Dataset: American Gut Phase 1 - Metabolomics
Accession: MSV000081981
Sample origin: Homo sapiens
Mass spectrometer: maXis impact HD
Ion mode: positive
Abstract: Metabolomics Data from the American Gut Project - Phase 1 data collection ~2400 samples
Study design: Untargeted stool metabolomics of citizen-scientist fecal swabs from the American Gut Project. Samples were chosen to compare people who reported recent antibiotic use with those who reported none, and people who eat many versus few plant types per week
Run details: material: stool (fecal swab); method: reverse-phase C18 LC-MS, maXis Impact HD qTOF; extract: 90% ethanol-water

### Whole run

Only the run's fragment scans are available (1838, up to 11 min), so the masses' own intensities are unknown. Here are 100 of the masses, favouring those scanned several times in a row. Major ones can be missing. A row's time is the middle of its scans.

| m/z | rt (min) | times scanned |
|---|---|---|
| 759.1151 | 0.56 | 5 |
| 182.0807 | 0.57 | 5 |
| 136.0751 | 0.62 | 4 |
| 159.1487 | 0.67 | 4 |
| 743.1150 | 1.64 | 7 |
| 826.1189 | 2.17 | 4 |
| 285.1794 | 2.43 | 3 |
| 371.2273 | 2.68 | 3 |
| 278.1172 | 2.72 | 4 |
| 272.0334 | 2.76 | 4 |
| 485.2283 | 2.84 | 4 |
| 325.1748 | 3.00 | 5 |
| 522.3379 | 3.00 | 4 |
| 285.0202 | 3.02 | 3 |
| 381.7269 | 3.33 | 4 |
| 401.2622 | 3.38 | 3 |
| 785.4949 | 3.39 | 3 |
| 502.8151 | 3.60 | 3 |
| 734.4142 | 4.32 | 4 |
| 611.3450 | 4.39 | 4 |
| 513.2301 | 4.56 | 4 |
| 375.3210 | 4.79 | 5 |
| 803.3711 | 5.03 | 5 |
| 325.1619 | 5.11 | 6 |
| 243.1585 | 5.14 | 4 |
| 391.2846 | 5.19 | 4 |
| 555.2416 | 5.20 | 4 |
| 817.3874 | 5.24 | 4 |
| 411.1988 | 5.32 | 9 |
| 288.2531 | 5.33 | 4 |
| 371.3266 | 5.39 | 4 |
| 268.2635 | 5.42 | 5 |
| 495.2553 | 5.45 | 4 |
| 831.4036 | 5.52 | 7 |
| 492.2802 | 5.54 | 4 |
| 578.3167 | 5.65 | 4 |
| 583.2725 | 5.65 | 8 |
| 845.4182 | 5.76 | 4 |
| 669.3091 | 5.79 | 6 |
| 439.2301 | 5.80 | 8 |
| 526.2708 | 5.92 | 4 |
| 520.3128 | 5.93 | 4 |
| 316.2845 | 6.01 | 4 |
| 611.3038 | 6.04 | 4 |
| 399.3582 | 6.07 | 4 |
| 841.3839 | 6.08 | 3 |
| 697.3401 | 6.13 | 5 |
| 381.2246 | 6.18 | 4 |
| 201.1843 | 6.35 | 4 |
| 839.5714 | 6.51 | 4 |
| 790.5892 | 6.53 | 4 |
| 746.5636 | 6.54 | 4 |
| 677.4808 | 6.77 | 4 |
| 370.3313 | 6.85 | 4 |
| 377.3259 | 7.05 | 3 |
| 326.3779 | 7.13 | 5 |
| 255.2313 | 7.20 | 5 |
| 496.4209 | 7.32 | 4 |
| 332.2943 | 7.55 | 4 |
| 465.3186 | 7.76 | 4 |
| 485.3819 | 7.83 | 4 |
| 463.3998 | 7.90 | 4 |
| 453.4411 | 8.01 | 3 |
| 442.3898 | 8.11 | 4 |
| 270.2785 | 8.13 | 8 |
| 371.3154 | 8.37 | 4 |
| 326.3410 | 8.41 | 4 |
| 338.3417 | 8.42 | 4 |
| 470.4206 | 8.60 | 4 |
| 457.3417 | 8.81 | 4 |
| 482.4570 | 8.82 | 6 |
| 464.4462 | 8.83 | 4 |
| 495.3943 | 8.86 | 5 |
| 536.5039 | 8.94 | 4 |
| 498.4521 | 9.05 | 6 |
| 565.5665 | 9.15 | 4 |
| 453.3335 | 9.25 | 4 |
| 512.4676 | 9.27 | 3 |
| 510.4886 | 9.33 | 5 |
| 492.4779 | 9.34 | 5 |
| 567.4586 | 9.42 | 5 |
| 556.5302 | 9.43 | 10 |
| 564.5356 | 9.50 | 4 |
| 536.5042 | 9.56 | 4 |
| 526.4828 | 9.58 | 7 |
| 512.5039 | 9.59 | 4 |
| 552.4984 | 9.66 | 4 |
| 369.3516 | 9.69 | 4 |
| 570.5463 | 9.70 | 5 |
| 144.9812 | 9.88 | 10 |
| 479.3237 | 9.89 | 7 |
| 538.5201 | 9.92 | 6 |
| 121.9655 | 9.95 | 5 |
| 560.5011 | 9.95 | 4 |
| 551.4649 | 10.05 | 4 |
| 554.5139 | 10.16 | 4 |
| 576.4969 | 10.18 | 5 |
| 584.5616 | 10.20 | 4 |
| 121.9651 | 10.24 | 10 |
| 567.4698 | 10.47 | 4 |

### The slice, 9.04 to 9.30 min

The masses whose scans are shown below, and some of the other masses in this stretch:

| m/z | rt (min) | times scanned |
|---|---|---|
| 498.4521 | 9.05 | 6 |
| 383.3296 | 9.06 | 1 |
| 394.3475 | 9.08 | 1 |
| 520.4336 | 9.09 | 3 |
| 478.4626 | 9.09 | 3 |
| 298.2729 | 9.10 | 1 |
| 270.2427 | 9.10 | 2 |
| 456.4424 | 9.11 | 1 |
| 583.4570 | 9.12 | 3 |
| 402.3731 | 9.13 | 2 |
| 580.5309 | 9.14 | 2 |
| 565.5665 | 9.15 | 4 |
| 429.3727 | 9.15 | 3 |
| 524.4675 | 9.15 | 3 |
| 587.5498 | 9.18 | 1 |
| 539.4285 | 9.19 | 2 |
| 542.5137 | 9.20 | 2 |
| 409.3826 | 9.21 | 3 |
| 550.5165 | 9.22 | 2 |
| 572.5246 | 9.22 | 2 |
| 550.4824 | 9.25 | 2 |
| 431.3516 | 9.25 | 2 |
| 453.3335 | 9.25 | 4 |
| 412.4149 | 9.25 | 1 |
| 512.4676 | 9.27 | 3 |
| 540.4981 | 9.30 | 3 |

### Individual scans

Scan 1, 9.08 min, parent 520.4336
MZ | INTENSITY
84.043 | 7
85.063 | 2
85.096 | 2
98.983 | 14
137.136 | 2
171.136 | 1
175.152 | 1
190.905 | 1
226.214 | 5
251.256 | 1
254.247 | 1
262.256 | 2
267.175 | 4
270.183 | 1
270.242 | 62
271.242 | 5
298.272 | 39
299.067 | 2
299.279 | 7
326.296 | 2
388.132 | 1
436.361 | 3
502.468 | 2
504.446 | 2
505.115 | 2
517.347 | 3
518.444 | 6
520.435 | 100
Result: Ranked ion formulas (unconfirmed): C32H58NO4+ 0.42.

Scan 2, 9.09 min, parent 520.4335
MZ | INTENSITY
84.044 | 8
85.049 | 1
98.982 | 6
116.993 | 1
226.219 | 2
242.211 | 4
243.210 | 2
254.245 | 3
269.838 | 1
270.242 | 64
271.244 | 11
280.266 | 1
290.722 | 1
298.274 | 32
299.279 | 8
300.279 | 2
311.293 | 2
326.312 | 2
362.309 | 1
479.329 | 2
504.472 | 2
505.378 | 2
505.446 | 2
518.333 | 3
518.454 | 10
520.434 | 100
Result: Ranked ion formulas (unconfirmed): C32H58NO4+ 0.61. Assuming C32H58NO4+: assigned product ions: 298.274 C18H36NO2+, 270.242 C16H32NO2+, 254.245 C16H32NO+, 242.211 C14H28NO2+.

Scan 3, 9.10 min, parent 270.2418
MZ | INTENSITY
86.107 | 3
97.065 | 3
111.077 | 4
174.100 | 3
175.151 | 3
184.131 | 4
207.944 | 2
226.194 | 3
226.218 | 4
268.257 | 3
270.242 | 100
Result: Best ion formula, uncertain: C16H32NO2+.

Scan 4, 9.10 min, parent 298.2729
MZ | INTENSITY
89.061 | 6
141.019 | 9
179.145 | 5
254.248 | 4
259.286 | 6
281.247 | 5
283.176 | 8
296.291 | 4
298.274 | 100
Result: Best ion formula, uncertain: C18H36NO2+.

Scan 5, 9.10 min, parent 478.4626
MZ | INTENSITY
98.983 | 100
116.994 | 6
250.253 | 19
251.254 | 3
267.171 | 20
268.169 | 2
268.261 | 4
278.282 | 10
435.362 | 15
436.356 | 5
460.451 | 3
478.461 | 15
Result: Best ion formula, uncertain: C31H60NO2+. May be an in-source fragment. Some main peaks are unassigned, so the spectrum may be mixed.

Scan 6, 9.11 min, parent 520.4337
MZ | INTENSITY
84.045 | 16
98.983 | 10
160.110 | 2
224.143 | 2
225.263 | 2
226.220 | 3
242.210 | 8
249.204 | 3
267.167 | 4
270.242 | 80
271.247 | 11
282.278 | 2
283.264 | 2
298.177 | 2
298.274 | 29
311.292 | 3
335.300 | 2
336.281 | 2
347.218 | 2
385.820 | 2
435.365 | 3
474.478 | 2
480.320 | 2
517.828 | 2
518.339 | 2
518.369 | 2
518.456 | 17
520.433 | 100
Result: Best ion formula, uncertain: C30H59NNaO4+. Another ion of the same compound would help confirm this. Confidence 0.77.
Peak assignments: 520.433 C30H59NNaO4+ (precursor); 311.292 C20H39O2+; 270.242 C16H32NO2+; 242.210 C14H28NO2+

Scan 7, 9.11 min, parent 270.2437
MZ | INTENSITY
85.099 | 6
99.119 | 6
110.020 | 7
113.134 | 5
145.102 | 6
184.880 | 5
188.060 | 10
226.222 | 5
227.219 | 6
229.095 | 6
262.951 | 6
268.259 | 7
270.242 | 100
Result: Best ion formula, uncertain: C16H32NO2+. A better scan would help confirm this.

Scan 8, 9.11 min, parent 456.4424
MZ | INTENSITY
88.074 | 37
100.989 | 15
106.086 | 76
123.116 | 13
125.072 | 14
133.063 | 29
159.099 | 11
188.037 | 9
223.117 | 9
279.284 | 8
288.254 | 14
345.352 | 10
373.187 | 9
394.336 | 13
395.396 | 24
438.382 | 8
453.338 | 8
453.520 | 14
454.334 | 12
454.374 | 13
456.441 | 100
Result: Small ions: 123.116 C9H15+, 106.086 C4H12NO2+.

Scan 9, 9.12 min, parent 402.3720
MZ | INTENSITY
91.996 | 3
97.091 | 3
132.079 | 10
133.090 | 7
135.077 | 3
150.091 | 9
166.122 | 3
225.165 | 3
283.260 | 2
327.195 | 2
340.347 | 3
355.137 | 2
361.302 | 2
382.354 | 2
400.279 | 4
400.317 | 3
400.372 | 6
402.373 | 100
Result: Best ion formula, uncertain: C27H48NO+. A better scan would help confirm this.

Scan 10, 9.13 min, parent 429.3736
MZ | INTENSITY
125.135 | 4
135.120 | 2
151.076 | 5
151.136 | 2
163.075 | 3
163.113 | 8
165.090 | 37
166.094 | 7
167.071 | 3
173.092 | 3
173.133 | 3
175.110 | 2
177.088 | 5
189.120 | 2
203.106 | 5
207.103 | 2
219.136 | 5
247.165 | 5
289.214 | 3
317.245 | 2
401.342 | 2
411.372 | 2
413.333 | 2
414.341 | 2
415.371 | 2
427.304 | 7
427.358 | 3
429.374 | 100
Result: Ranked ion formulas (unconfirmed): C29H49O2+ 0.23.

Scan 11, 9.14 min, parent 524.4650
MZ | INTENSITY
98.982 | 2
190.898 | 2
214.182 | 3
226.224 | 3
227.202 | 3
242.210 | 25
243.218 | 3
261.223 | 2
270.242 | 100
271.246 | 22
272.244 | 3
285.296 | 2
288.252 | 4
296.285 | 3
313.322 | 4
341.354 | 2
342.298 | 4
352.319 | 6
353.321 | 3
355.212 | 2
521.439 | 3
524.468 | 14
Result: Ranked ion formulas (unconfirmed): C32H62NO4+ 0.51. Assuming C32H62NO4+: assigned ions: 352.319 C22H42NO2+, 270.242 C16H32NO2+, 242.210 C14H28NO2+.

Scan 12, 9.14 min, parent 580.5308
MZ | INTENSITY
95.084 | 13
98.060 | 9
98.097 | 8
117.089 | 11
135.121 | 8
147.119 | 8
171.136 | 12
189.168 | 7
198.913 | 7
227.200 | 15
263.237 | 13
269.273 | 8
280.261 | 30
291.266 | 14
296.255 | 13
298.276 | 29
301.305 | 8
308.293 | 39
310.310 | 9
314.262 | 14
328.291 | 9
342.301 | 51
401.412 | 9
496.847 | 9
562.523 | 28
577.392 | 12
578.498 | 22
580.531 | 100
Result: Small ions: 98.097 C6H12N+, 98.060 C5H8NO+.

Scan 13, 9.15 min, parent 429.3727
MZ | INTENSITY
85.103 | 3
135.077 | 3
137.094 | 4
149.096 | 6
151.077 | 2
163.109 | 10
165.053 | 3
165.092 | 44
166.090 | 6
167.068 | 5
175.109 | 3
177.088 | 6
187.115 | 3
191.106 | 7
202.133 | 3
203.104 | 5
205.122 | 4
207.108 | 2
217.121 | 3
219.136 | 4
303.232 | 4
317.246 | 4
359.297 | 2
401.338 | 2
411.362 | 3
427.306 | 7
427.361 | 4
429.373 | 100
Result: Ion formula C29H49O2+; adduct and structure open.

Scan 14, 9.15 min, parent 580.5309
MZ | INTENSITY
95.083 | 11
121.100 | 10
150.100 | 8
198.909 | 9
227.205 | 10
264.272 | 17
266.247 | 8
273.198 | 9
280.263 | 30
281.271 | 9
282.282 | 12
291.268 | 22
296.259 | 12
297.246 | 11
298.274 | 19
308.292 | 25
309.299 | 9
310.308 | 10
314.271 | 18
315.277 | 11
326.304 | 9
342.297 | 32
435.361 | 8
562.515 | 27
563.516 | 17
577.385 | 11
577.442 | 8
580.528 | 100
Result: Best ion formula, uncertain: C36H70NO4+.

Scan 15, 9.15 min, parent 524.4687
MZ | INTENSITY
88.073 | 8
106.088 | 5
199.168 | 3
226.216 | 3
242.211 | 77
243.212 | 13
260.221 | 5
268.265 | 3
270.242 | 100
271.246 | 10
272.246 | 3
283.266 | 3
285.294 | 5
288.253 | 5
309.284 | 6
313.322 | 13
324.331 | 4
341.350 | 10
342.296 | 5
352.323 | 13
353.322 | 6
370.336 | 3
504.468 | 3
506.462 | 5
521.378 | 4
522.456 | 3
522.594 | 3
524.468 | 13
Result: Ranked ion formulas (unconfirmed): C32H62NO4+ 0.23.

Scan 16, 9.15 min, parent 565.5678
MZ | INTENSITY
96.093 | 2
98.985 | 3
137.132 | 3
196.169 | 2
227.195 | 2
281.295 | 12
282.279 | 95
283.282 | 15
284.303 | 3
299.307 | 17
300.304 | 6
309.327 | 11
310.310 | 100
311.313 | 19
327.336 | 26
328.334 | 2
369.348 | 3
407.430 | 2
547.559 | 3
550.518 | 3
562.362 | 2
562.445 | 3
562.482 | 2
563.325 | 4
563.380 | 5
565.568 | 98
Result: Ranked ion formulas (unconfirmed): C36H73N2O2+ 0.47.

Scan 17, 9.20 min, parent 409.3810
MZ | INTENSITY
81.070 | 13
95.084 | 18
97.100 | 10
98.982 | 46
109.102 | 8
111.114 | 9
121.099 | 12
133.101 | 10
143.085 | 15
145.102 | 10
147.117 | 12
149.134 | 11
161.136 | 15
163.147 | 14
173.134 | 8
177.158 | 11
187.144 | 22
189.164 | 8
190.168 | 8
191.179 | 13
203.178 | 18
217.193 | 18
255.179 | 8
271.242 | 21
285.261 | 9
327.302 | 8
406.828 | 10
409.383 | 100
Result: Ion formula C30H49+; adduct and structure open. A better scan would help confirm this.

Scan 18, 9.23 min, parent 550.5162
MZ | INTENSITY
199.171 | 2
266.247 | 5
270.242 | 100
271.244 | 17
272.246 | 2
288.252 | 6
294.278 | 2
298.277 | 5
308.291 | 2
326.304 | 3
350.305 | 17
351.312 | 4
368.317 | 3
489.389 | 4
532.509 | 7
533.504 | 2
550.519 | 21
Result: Likely the lipid Cer 35:2;O2 (C35H67NO3, [M+H]+). A better scan would help confirm this. Confidence 0.84.
Peak assignments: 550.519 C35H68NO3+ (precursor); 532.509 C35H66NO2+ (H2O lost); 350.305 C22H40NO2+; 288.252 C16H34NO3+; 270.242 C16H32NO2+; 266.247 C17H32NO+

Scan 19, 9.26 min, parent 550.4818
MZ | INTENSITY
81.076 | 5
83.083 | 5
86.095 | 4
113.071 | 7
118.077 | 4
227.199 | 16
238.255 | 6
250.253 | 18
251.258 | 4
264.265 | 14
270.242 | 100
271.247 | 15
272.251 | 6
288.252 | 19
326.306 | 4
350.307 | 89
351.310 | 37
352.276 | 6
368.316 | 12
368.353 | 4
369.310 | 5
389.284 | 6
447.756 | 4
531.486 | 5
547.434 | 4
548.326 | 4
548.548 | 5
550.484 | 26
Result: Best ion formula, uncertain: C34H64NO4+. Confidence 0.61.
Peak assignments: 550.484 C34H64NO4+ (precursor); 288.252 C16H34NO3+; 270.242 C16H32NO2+; 227.199 C14H27O2+

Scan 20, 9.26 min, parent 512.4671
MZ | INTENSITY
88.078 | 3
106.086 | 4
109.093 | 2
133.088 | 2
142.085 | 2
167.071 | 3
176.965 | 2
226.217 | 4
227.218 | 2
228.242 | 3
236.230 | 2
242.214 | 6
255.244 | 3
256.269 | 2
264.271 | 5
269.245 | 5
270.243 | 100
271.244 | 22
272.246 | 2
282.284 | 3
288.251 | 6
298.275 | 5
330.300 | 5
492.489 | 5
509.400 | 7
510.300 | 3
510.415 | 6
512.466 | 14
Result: Best ion formula, uncertain: C31H62NO4+.

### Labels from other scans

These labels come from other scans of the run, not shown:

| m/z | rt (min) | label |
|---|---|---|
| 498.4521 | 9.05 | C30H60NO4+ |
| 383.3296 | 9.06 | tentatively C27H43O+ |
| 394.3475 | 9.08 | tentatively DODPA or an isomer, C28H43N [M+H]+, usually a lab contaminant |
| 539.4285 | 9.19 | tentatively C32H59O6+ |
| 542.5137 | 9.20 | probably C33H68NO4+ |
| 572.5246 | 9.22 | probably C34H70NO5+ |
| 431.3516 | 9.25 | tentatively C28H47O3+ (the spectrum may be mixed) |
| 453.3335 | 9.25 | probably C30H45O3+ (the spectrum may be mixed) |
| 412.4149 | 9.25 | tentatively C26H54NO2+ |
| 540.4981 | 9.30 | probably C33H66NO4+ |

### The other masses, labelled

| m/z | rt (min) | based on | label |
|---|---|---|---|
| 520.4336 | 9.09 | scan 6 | tentatively C30H59NNaO4+ |
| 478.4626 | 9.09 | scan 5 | tentatively C31H60NO2+ (the spectrum may be mixed) |
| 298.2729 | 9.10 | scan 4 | tentatively C18H36NO2+ |
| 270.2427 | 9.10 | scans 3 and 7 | tentatively C16H32NO2+ |
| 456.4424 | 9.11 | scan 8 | unassigned |
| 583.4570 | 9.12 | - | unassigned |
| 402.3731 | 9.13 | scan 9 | tentatively C27H48NO+ |
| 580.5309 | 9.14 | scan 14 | tentatively C36H70NO4+ |
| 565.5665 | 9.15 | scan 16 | unassigned |
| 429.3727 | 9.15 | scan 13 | probably C29H49O2+ |
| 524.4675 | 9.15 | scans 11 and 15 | unassigned |
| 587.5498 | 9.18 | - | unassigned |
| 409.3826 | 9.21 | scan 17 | probably C30H49+ |
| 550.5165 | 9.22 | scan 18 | likely Cer 35:2;O2, C35H67NO3 [M+H]+ |
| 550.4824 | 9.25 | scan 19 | tentatively C34H64NO4+ |
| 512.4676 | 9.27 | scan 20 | tentatively C31H62NO4+ |